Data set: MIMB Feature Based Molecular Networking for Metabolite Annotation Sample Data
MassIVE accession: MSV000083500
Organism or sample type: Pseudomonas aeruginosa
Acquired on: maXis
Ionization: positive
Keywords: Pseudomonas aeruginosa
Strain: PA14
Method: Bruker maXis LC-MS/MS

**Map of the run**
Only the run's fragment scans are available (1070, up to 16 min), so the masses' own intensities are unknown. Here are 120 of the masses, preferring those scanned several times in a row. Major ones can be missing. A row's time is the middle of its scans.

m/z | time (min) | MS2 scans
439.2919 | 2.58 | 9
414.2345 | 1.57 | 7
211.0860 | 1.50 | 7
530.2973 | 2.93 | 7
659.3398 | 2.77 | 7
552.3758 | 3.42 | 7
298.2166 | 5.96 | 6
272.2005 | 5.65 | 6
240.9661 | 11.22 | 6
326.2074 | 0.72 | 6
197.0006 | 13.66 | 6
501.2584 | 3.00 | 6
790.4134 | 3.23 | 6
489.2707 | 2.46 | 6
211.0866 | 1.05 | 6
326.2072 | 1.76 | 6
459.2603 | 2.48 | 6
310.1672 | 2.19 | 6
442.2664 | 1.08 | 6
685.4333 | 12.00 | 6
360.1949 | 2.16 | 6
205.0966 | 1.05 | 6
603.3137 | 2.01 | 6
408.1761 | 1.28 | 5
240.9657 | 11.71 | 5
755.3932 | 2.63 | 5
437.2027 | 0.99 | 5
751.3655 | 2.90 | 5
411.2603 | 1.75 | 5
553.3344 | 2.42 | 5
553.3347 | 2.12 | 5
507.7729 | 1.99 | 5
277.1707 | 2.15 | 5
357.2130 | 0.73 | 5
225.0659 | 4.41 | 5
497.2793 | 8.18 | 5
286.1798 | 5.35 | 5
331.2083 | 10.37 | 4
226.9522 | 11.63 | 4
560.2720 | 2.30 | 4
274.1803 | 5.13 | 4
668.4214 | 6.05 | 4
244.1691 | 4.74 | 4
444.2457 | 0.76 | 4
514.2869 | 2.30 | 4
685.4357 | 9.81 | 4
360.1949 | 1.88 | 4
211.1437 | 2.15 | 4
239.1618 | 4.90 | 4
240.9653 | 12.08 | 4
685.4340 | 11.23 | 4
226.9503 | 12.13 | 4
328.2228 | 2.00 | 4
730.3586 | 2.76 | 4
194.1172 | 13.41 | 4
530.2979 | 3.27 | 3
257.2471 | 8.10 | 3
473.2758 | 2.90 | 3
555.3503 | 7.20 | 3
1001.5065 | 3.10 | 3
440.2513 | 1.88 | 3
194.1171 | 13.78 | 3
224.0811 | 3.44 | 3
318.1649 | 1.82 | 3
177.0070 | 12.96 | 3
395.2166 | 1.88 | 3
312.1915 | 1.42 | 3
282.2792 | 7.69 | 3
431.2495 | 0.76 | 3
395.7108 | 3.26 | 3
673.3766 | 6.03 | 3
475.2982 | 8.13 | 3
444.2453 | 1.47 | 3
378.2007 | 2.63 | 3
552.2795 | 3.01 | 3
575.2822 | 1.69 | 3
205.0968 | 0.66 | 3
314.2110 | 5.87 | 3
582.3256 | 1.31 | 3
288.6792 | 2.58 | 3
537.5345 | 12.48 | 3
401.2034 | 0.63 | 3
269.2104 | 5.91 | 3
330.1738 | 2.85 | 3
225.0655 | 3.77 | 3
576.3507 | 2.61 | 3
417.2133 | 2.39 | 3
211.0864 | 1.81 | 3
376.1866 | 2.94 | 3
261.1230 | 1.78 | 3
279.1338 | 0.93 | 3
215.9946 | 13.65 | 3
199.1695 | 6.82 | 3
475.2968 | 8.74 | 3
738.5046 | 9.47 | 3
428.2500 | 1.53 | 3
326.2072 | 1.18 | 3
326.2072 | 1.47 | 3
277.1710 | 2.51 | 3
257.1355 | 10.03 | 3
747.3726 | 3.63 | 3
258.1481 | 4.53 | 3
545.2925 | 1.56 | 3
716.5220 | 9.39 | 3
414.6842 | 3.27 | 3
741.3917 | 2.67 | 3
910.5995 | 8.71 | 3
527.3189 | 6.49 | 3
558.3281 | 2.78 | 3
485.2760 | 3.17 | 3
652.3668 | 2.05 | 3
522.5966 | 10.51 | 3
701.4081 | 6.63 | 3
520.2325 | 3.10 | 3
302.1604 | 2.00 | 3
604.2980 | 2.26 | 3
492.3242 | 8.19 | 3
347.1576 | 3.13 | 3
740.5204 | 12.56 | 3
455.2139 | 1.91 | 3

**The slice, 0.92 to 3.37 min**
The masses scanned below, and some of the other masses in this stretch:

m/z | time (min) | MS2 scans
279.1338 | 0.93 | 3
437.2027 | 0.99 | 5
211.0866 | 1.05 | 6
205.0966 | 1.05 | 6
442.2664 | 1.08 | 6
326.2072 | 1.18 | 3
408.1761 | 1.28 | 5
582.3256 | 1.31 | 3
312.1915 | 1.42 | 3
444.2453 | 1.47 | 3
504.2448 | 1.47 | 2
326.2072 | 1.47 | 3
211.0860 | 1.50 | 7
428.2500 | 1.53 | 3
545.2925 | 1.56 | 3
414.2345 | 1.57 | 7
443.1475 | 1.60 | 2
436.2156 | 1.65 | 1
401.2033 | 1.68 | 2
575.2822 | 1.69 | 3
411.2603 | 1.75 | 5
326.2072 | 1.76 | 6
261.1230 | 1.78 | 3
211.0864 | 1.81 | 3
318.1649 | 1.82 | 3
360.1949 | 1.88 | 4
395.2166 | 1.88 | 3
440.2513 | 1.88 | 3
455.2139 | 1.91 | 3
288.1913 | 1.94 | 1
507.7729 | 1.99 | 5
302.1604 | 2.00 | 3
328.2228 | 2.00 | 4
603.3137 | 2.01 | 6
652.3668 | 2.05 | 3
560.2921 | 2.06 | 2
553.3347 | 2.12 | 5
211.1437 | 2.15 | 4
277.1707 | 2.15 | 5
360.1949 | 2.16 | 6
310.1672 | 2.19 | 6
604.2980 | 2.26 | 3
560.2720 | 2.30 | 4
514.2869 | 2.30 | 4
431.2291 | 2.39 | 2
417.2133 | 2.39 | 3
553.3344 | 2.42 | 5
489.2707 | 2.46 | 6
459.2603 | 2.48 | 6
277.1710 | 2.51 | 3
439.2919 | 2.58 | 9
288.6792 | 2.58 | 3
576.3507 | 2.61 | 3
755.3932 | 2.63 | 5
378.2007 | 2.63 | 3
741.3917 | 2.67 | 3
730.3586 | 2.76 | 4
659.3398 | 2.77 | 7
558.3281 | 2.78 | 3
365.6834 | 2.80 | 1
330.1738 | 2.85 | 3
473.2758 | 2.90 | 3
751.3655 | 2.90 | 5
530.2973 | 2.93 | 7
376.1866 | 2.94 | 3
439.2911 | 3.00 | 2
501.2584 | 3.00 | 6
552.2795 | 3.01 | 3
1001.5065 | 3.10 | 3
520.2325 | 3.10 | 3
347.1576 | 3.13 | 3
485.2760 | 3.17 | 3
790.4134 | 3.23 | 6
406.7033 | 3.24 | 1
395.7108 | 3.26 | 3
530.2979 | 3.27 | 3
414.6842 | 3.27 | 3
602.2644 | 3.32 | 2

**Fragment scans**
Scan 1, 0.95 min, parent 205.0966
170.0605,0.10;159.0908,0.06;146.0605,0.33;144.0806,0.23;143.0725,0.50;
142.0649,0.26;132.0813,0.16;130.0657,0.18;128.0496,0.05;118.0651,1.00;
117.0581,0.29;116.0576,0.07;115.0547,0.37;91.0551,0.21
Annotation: Fragment formulas: 146.0605 C9H8NO+, 142.0649 C10H8N+, 118.0651 C8H8N+, 115.0547 C9H7+. Putatively Tryptophan (C11H12N2O2, [M+H]+): NC(Cc1c[nH]c2ccccc12)C(=O)O. Compound class: Indoles and derivatives.

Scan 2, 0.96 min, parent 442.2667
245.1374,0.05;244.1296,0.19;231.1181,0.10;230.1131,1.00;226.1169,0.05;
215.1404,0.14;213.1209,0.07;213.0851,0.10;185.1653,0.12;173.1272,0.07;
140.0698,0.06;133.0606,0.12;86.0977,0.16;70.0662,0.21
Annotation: Assigned product ions: 230.1131 C9H16N3O4+, 70.0662 C4H8N+. C20H36N5O6+; most likely C20H35N5O6 as [M+H]+. No structure assigned. Confidence 0.91.
Possible structures for C20H35N5O6 [M+H]+ (probability): CCC(C)C(N)C(=O)NC(C(=O)N1CCCC1C(=O)NC(CC(N)=O)C(=O)O)C(C)C (in silico), p=0.08; CC(C)CC(N)C(=O)NC(C(=O)N1CCCC1C(=O)NC(CC(N)=O)C(=O)O)C(C)C (in silico), p=0.04; none of these, p=0.88

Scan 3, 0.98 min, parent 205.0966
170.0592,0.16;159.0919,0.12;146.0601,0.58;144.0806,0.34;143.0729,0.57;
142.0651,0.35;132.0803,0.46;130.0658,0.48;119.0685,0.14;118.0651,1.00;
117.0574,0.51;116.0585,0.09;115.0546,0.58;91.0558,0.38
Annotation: Losses: C2H5NO2 (glycine) to 130.0658. Characteristic ions: 130.0658 indolylmethyl (quinolinium). Putatively Tryptophan (C11H12N2O2, [M+H]+): C(=O)(O)C(N)Cc1c[nH]c2ccccc12. Class: Indoles and derivatives.

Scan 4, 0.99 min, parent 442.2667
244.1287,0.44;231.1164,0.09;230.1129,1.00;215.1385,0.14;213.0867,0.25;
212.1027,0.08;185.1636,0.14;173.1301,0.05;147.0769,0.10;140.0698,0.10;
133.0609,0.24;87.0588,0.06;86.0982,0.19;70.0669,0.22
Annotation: Assigned product ions: 244.1287 C10H18N3O4+, 230.1129 C9H16N3O4+, 213.0867 C9H13N2O4+. C20H36N5O6+; most likely C20H35N5O6 as [M+H]+. No structure assigned. Confidence 0.95.
Possible structures for C20H35N5O6 [M+H]+ (probability): CCC(C)C(N)C(=O)NC(C(=O)N1CCCC1C(=O)NC(CC(N)=O)C(=O)O)C(C)C (in silico), p=0.09; CC(C)CC(N)C(=O)NC(C(=O)N1CCCC1C(=O)NC(CC(N)=O)C(=O)O)C(C)C (in silico), p=0.06; none of these, p=0.85

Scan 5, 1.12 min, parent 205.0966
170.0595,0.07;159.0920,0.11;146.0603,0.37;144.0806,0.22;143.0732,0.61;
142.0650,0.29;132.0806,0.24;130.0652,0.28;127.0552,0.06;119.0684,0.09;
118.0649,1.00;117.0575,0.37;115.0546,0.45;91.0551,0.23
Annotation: Fragments: 146.0603 C9H8NO+, 142.0650 C10H8N+, 132.0806 C9H10N+, 130.0652 C9H8N+, 118.0649 C8H8N+, 115.0546 C9H7+. C11H12N2O2, seen as [M+H]+. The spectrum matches Tryptophan, NC(Cc1c[nH]c2ccccc12)C(=O)O (MSI level 2). Compound class: Organoheterocyclic compounds > Indoles and derivatives.

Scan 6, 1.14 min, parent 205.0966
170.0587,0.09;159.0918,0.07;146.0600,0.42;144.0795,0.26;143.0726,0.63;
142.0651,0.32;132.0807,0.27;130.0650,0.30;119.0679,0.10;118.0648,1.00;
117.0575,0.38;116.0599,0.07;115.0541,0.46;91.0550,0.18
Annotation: Fragment formulas: 146.0600 C9H8NO+, 142.0651 C10H8N+, 118.0648 C8H8N+, 115.0541 C9H7+. Level 2: Tryptophan | C11H12N2O2 | [M+H]+ | NC(Cc1c[nH]c2ccccc12)C(=O)O. Compound class: Organoheterocyclic compounds > Indoles and derivatives.

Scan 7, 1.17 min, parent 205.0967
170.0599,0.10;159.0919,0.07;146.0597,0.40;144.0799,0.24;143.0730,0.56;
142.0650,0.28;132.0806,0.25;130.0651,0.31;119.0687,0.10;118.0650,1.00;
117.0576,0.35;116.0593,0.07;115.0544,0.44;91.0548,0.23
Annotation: Fragments: 118.0650 C8H8N+, 115.0544 C9H7+. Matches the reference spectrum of Tryptophan. Formula C11H12N2O2, ion [M+H]+, structure NC(Cc1c[nH]c2ccccc12)C(=O)O. Class: Organoheterocyclic compounds > Indoles and derivatives.

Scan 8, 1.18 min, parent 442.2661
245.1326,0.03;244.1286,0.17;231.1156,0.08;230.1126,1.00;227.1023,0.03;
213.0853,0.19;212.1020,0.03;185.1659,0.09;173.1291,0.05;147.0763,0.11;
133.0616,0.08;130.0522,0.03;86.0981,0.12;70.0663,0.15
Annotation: Fragments: 244.1286 C10H18N3O4+, 230.1126 C9H16N3O4+, 147.0763 C5H11N2O3+. C20H36N5O6+; most likely C20H35N5O6 as [M+H]+. No structure assigned. Confidence 0.95.
Possible structures for C20H35N5O6 [M+H]+ (probability): CCC(C)C(N)C(=O)NC(C(=O)N1CCCC1C(=O)NC(CC(N)=O)C(=O)O)C(C)C (in silico), p=0.08; CC(C)CC(N)C(=O)NC(C(=O)N1CCCC1C(=O)NC(CC(N)=O)C(=O)O)C(C)C (in silico), p=0.04; none of these, p=0.88

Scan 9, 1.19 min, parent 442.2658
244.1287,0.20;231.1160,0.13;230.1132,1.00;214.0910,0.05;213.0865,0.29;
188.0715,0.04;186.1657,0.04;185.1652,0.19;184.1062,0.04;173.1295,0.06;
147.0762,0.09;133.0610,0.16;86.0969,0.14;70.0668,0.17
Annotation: Fragment formulas: 244.1287 C10H18N3O4+, 230.1132 C9H16N3O4+, 213.0865 C9H13N2O4+, 185.1652 C10H21N2O+, 133.0610 C4H9N2O3+, 86.0969 C5H12N+. C20H36N5O6+; most likely C20H35N5O6 as [M+H]+. No structure assigned. Confidence 0.94.
Possible structures for C20H35N5O6 [M+H]+ (probability): CCC(C)C(N)C(=O)NC(C(=O)N1CCCC1C(=O)NC(CC(N)=O)C(=O)O)C(C)C (in silico), p=0.08; CC(C)CC(N)C(=O)NC(C(=O)N1CCCC1C(=O)NC(CC(N)=O)C(=O)O)C(C)C (in silico), p=0.04; none of these, p=0.88

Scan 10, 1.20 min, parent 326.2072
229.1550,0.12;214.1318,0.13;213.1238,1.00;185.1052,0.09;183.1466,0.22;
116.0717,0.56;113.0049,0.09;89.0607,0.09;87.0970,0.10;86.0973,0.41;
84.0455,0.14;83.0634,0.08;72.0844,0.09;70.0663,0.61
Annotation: Fragment formulas: 213.1238 C10H17N2O3+, 116.0717 C5H10NO2+, 86.0973 C5H12N+, 84.0455 C4H6NO+. C16H28N3O4+; most likely C16H27N3O4 as [M+H]+. No structure assigned. Confidence 0.86.
Possible structures for C16H27N3O4 [M+H]+ (probability): Ile-Pro-Pro, CCC(C)C(N)C(=O)N1CCCC1C(=O)N1CCCC1C(=O)O, p=0.31; Leu-Pro-Pro, CC(C)CC(N)C(=O)N1CCCC1C(=O)N1CCCC1C(=O)O, p=0.26; Pro-Ile-Pro, CCC(C)C(NC(=O)C1CCCN1)C(=O)N1CCCC1C(=O)O, p=0.06; none of these, p=0.37

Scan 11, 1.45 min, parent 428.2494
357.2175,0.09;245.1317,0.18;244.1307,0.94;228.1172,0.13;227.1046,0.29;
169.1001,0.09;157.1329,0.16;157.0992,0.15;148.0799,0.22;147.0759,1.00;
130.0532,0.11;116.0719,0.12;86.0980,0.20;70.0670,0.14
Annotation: Fragments: 157.1329 C8H17N2O+, 147.0759 C5H11N2O3+. Ion formula probably C19H34N5O6+. Confidence 0.61.

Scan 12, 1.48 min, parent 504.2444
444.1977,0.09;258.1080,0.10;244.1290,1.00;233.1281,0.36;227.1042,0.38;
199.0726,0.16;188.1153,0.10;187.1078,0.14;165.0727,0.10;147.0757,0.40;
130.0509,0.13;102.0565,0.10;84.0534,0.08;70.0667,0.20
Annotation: Assigned ions: 244.1290 C10H18N3O4+, 233.1281 C13H17N2O2+, 227.1042 C10H15N2O4+, 199.0726 C8H11N2O4+, 187.1078 C8H15N2O3+, 147.0757 C5H11N2O3+. Ion formula probably C24H34N5O7+. Confidence 0.81.
Possible structures for C24H33N5O7 [M+H]+ (probability): NC(=O)CCC(NC(=O)C1CCCN1C(=O)C(Cc1ccc(O)cc1)NC(=O)C1CCCN1)C(=O)O (in silico), p=0.09; NC(=O)CCC(NC(=O)C1CCCN1C(=O)C(Cc1ccccc1O)NC(=O)C1CCCN1)C(=O)O (in silico), p=0.03; none of these, p=0.88

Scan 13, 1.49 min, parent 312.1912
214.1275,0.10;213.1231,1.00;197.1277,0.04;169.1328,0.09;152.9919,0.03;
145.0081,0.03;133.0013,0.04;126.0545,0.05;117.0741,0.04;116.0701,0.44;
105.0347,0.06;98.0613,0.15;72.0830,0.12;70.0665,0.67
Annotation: [M+H]+ of C15H25N3O4; probably Val-pro-pro, CC(C)C(N)C(=O)N1CCCC1C(=O)N1CCCC1C(=O)O or a near isomer. This scan alone may not settle the call. Confidence 0.71.

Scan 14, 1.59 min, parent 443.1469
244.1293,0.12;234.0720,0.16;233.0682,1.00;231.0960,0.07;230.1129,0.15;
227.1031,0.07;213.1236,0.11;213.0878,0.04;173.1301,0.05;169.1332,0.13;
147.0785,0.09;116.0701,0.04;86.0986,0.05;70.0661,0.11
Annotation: [2M+Na]+ of C13H10N2O, probably Pyocyanin, C[n+]1c2ccccc2nc2c([O-])cccc21. Confidence 0.84. Class: Diazanaphthalenes. This ion alone may not settle the call.

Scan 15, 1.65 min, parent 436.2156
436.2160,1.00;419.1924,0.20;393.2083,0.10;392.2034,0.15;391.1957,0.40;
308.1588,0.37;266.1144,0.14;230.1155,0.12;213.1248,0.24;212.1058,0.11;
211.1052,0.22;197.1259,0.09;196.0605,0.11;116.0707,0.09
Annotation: Assigned ions: 419.1924 C18H28N4NaO6+, 391.1957 C17H28N4NaO5+, 230.1155 C12H17NNaO2+, 116.0707 C5H10NO2+. Ion formula probably C18H31N5NaO6+. Confidence 0.57.

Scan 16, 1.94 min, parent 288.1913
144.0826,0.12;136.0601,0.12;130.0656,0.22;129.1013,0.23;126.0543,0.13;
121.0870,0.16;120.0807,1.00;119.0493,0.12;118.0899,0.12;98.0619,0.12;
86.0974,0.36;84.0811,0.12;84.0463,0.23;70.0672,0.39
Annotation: By mass alone: 121.0870 C5H13O3+, 120.0807 C8H10N+, 86.0974 C5H12N+, 84.0811 C5H10N+. Often a marker: 120.0807 (phenylalanine immonium), 86.0974 (leucine or isoleucine immonium); isomers are possible.

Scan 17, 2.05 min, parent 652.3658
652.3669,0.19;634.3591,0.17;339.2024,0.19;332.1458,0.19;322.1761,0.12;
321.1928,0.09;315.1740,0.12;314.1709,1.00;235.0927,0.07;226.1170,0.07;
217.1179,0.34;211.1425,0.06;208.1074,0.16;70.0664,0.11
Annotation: Assigned product ions: 634.3591 C30H48N7O8+, 217.1179 C9H17N2O4+, 208.1074 C10H14N3O2+. C30H50N7O9+; most likely C30H49N7O9 as [M+H]+. No structure assigned. Confidence 0.90. Class: Polypeptides.
Possible structures for C30H49N7O9 [M+H]+ (probability): CC(C)CC(NC(=O)C1CCCN1C(=O)C(N)CCC(N)=O)C(=O)N1CCCC1C(=O)N1CCCC1C(=O)NC(C(=O)O)C(C)O (in silico), p=0.13; none of these, p=0.87

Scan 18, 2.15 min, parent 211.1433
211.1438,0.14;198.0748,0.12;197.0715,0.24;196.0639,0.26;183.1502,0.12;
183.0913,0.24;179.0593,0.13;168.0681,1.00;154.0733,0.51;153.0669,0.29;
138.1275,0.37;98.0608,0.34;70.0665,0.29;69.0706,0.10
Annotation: Peaks explained: 138.1275 C9H16N+, 98.0608 C5H8NO+. Composition C11H19N2O2+; not identified further.

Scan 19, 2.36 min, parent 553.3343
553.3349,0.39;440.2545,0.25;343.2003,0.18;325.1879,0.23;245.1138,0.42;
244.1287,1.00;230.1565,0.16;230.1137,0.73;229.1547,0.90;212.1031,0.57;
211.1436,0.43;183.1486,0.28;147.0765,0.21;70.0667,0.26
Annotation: C26H45N6O7+; most likely C26H44N6O7 as [M+H]+. No structure assigned. Confidence 0.71.

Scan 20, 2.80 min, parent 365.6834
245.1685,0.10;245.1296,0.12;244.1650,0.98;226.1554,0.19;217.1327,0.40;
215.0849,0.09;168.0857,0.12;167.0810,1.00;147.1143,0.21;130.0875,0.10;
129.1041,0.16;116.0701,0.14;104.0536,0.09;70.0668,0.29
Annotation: By mass alone: 116.0701 C5H10NO2+.

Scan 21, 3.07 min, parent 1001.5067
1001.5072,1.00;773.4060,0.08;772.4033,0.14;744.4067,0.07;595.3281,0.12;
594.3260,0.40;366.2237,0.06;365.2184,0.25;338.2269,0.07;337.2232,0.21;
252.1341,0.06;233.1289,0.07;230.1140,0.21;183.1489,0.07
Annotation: Assigned ions: 252.1341 C12H18N3O3+, 233.1289 C13H17N2O2+, 183.1489 C10H19N2O+. [M+H]+ of C50H68N10O12; a weak lead is CCC(C)C(NC(=O)C1CCCN1C(=O)CNC(=O)C1CCCN1C(=O)C(Cc1ccccc1)NC(=O)C1CCCN1C(=O)C(N)Cc1ccc(O)cc1)C(=O)N1CCCC1C(=O)NC(CC(N)=O)C(=O)O or something close to it. Confidence 0.51. Class: Carboxylic acids and derivatives.
Possible structures for C50H68N10O12 [M+H]+ (probability): CCC(C)C(NC(=O)C1CCCN1C(=O)CNC(=O)C1CCCN1C(=O)C(Cc1ccccc1)NC(=O)C1CCCN1C(=O)C(N)Cc1ccc(O)cc1)C(=O)N1CCCC1C(=O)NC(CC(N)=O)C(=O)O, p=0.38; none of these, p=0.62

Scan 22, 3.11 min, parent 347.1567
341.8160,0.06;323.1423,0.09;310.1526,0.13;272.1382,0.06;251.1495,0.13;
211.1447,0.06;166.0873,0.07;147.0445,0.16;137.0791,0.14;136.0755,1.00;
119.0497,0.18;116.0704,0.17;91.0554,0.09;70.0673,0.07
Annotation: By mass alone: 166.0873 C9H12NO2+, 116.0704 C5H10NO2+.

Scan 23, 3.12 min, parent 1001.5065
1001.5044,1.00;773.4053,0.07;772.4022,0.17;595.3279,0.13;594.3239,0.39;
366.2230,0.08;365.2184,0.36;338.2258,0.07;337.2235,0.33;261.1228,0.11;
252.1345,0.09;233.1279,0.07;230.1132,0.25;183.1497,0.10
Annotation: Assigned ions: 261.1228 C14H17N2O3+, 252.1345 C12H18N3O3+, 230.1132 C9H16N3O4+, 183.1497 C10H19N2O+. [M+H]+ of C50H68N10O12; a weak lead is CCC(C)C(NC(=O)C1CCCN1C(=O)CNC(=O)C1CCCN1C(=O)C(Cc1ccccc1)NC(=O)C1CCCN1C(=O)C(N)Cc1ccc(O)cc1)C(=O)N1CCCC1C(=O)NC(CC(N)=O)C(=O)O or something close to it. Confidence 0.51. Class: Carboxylic acids and derivatives.
Possible structures for C50H68N10O12 [M+H]+ (probability): CCC(C)C(NC(=O)C1CCCN1C(=O)CNC(=O)C1CCCN1C(=O)C(Cc1ccccc1)NC(=O)C1CCCN1C(=O)C(N)Cc1ccc(O)cc1)C(=O)N1CCCC1C(=O)NC(CC(N)=O)C(=O)O, p=0.38; none of these, p=0.62

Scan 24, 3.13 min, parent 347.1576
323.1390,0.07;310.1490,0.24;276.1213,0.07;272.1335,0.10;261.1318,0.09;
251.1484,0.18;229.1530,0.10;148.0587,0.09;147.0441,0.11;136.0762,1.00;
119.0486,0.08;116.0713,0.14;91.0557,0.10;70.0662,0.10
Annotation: By mass alone: 136.0762 C8H10NO+, 116.0713 C5H10NO2+, 70.0662 C4H8N+. Often a marker: 136.0762 (tyrosine immonium); isomers are possible.

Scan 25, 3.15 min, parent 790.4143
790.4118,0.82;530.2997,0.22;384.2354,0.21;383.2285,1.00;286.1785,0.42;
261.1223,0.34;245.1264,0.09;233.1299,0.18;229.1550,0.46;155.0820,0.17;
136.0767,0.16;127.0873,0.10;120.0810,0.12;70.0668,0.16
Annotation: [M+H]+ of C41H55N7O9; probably CCC(C)C(NC(=O)C1CCCN1C(=O)CNC(=O)C1CCCN1C(=O)C(Cc1ccccc1)NC(=O)C1CCCN1C(=O)C(N)Cc1ccc(O)cc1)C(=O)O or a near isomer. Confidence 0.72.

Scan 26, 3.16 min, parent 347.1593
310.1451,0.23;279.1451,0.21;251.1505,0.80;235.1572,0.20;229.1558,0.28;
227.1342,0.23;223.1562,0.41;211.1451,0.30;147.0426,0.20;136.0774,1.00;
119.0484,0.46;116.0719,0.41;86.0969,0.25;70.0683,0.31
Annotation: Fragments: 211.1451 C11H19N2O2+, 119.0484 C8H7O+, 86.0969 C5H12N+. Ion formula probably C18H23N2O5+.

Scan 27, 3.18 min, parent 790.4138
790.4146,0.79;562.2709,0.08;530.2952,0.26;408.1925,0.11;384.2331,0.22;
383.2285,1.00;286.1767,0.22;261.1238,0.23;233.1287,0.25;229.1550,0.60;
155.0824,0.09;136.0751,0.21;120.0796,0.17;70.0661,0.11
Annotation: Peaks explained: 233.1287 C13H17N2O2+, 229.1550 C11H21N2O3+. [M+H]+ of C41H55N7O9; probably CCC(C)C(NC(=O)C1CCCN1C(=O)CNC(=O)C1CCCN1C(=O)C(Cc1ccccc1)NC(=O)C1CCCN1C(=O)C(N)Cc1ccc(O)cc1)C(=O)O or a near isomer. Confidence 0.72.

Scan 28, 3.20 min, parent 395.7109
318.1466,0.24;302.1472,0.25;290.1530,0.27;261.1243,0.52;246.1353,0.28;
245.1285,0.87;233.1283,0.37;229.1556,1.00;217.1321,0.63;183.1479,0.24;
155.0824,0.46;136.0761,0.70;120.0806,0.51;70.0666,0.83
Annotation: By mass alone: 136.0761 C8H10NO+, 120.0806 C8H10N+. Often a marker: 136.0761 (tyrosine immonium), 120.0806 (phenylalanine immonium); isomers are possible.

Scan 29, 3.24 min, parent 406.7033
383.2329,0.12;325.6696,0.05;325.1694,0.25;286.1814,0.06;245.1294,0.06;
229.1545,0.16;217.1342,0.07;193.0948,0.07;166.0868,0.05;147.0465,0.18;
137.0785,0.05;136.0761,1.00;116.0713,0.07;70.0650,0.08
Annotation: By mass alone: 116.0713 C5H10NO2+, 70.0650 C4H8N+.

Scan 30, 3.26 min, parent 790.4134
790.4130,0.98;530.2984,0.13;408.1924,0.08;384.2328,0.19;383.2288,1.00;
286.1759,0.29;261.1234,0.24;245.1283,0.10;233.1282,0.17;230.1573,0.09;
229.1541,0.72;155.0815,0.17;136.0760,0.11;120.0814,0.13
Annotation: Assigned product ions: 261.1234 C14H17N2O3+, 229.1541 C11H21N2O3+, 155.0815 C7H11N2O2+. [M+H]+ of C41H55N7O9; probably CCC(C)C(NC(=O)C1CCCN1C(=O)CNC(=O)C1CCCN1C(=O)C(Cc1ccccc1)NC(=O)C1CCCN1C(=O)C(N)Cc1ccc(O)cc1)C(=O)O or a near isomer. Confidence 0.73.

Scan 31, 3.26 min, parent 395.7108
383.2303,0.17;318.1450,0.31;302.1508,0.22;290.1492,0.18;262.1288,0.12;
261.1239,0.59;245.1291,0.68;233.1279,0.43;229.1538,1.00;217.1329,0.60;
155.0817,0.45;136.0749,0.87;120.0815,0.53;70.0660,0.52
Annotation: By mass alone: 120.0815 C8H10N+, 70.0660 C4H8N+. Often a marker: 120.0815 (phenylalanine immonium), 70.0660 (proline immonium); isomers are possible.

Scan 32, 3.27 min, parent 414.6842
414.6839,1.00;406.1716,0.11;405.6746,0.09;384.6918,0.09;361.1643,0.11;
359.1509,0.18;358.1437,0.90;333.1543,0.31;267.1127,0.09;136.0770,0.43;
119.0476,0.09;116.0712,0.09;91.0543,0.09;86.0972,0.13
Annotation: By mass alone: 116.0712 C5H10NO2+, 91.0543 C7H7+, 86.0972 C5H12N+.

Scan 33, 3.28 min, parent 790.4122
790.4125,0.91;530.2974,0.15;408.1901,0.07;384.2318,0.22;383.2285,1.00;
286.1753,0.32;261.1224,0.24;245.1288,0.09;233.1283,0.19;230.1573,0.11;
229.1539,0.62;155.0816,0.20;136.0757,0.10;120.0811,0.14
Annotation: Assigned ions: 286.1753 C13H24N3O4+, 229.1539 C11H21N2O3+. [M+H]+ of C41H55N7O9; probably CCC(C)C(NC(=O)C1CCCN1C(=O)CNC(=O)C1CCCN1C(=O)C(Cc1ccccc1)NC(=O)C1CCCN1C(=O)C(N)Cc1ccc(O)cc1)C(=O)O or a near isomer. Confidence 0.73.

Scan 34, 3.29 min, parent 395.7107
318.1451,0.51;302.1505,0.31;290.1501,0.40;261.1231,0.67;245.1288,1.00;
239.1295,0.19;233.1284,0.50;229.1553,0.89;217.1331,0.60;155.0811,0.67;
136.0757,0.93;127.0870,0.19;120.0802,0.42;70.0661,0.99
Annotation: By mass alone: 127.0870 C6H11N2O+, 120.0802 C8H10N+, 70.0661 C4H8N+. Often a marker: 120.0802 (phenylalanine immonium), 70.0661 (proline immonium); isomers are possible.

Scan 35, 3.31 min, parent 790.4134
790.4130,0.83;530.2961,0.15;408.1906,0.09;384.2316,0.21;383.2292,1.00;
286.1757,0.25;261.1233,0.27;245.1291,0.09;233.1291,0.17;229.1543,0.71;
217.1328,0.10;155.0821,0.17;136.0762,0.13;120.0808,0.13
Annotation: Peaks explained: 286.1757 C13H24N3O4+, 261.1233 C14H17N2O3+, 229.1543 C11H21N2O3+, 155.0821 C7H11N2O2+. [M+H]+ of C41H55N7O9; probably CCC(C)C(NC(=O)C1CCCN1C(=O)CNC(=O)C1CCCN1C(=O)C(Cc1ccccc1)NC(=O)C1CCCN1C(=O)C(N)Cc1ccc(O)cc1)C(=O)O or a near isomer. Confidence 0.73.

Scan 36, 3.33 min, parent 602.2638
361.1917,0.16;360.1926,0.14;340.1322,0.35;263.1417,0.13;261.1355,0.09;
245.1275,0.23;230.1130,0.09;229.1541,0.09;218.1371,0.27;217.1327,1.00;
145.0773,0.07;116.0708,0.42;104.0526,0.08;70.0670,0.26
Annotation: C29H40N5O7S+; most likely C29H39N5O7S as [M+H]+. No structure assigned. This scan alone may not settle the call. Confidence 0.93.
Possible structures for C29H39N5O7S [M+H]+ (probability): CSCCC(NC(=O)C1CCC(=O)N1)C(=O)N1CCCC1C(=O)NC(Cc1ccccc1)C(=O)N1CCCC1C(=O)O (in silico), p=0.20; none of these, p=0.80

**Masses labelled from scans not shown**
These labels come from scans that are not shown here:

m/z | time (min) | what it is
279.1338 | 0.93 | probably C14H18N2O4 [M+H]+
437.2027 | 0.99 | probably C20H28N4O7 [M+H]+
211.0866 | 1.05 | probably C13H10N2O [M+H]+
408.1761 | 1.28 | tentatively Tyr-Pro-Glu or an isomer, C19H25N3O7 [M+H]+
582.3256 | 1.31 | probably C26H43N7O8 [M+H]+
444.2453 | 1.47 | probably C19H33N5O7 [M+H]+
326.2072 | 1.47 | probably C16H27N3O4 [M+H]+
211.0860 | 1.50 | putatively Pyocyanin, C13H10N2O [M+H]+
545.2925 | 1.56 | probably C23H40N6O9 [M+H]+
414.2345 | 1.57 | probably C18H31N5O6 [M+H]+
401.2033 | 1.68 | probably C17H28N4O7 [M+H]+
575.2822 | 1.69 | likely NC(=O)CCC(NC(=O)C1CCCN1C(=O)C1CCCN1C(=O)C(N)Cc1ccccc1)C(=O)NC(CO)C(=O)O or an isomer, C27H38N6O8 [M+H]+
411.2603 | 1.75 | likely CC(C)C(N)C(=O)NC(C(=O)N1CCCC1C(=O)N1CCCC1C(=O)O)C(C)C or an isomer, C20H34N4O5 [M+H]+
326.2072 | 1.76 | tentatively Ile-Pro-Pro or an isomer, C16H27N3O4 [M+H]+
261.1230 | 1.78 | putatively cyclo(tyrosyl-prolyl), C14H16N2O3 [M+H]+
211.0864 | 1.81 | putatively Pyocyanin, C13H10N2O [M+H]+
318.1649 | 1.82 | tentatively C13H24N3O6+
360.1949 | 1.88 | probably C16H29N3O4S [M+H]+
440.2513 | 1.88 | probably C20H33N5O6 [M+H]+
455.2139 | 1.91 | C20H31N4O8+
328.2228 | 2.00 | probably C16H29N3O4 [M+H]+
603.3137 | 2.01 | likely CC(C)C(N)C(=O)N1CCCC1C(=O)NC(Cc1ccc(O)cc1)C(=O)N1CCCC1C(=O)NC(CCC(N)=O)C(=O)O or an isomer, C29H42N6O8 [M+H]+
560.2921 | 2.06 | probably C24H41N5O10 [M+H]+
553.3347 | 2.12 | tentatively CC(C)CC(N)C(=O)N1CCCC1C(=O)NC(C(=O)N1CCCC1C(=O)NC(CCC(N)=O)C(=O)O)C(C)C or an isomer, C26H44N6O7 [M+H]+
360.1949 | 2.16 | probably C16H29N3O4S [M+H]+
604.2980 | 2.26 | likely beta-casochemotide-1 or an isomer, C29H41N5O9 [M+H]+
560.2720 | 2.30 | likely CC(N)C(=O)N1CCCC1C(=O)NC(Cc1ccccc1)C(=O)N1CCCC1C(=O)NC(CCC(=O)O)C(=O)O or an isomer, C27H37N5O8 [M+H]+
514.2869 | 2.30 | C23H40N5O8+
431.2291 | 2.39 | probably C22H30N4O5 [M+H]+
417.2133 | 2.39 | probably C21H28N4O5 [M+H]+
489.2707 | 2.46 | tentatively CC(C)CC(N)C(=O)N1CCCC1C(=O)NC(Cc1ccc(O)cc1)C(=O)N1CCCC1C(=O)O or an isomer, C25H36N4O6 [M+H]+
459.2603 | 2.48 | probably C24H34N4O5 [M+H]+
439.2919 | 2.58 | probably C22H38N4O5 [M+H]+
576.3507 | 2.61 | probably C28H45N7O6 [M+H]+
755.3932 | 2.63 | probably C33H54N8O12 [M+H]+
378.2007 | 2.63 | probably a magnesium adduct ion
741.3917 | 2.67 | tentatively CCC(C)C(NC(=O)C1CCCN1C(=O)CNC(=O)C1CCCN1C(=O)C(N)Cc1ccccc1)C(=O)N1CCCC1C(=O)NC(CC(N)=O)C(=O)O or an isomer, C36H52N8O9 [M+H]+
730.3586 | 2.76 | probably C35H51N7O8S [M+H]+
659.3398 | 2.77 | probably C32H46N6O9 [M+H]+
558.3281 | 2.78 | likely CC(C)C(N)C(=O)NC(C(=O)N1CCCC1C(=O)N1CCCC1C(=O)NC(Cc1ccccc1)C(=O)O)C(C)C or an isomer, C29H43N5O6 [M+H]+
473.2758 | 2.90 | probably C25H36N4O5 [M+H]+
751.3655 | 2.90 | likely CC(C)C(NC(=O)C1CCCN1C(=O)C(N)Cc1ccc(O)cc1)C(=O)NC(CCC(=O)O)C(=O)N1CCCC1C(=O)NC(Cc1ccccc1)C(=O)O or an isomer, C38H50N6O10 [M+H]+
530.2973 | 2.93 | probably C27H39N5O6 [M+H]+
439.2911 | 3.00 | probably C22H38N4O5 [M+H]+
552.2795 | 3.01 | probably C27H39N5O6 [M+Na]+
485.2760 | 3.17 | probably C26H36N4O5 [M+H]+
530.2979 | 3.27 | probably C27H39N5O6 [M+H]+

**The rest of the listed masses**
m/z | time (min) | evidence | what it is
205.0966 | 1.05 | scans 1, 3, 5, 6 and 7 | putatively Tryptophan, C11H12N2O2 [M+H]+
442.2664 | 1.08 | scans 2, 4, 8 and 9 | probably C20H35N5O6 [M+H]+
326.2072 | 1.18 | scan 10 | probably C16H27N3O4 [M+H]+
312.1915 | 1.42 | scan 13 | likely Val-pro-pro or an isomer, C15H25N3O4 [M+H]+
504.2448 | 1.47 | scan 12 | tentatively C24H34N5O7+
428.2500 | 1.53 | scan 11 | tentatively C19H34N5O6+
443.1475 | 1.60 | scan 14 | likely Pyocyanin, C13H10N2O [2M+Na]+
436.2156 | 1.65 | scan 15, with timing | probably [M+Na]+ of the molecule that gives 414.2345 (C18H31N5O6)
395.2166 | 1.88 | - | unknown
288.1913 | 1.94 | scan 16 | unknown
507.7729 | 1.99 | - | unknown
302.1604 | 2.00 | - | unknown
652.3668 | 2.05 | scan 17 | probably C30H49N7O9 [M+H]+
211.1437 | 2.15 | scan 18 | probably C11H19N2O2+
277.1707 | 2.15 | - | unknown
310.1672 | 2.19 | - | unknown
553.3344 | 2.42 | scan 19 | probably C26H44N6O7 [M+H]+
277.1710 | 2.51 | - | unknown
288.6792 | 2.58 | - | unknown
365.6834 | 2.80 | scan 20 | unknown
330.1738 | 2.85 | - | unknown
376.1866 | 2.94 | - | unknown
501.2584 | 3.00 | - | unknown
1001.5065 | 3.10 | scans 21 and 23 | tentatively CCC(C)C(NC(=O)C1CCCN1C(=O)CNC(=O)C1CCCN1C(=O)C(Cc1ccccc1)NC(=O)C1CCCN1C(=O)C(N)Cc1ccc(O)cc1)C(=O)N1CCCC1C(=O)NC(CC(N)=O)C(=O)O or an isomer, C50H68N10O12 [M+H]+
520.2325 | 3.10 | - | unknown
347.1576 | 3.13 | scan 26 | tentatively C18H23N2O5+
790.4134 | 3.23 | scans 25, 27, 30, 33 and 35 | likely CCC(C)C(NC(=O)C1CCCN1C(=O)CNC(=O)C1CCCN1C(=O)C(Cc1ccccc1)NC(=O)C1CCCN1C(=O)C(N)Cc1ccc(O)cc1)C(=O)O or an isomer, C41H55N7O9 [M+H]+
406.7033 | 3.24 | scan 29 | unknown
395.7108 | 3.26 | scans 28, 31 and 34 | unknown
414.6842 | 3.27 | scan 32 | unknown
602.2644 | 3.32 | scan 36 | probably C29H39N5O7S [M+H]+

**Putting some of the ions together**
- At 1.57 min, 2 masses probably come from one molecule, C18H31N5O6: 414.2345 [M+H]+ and 436.2156 [M+Na]+.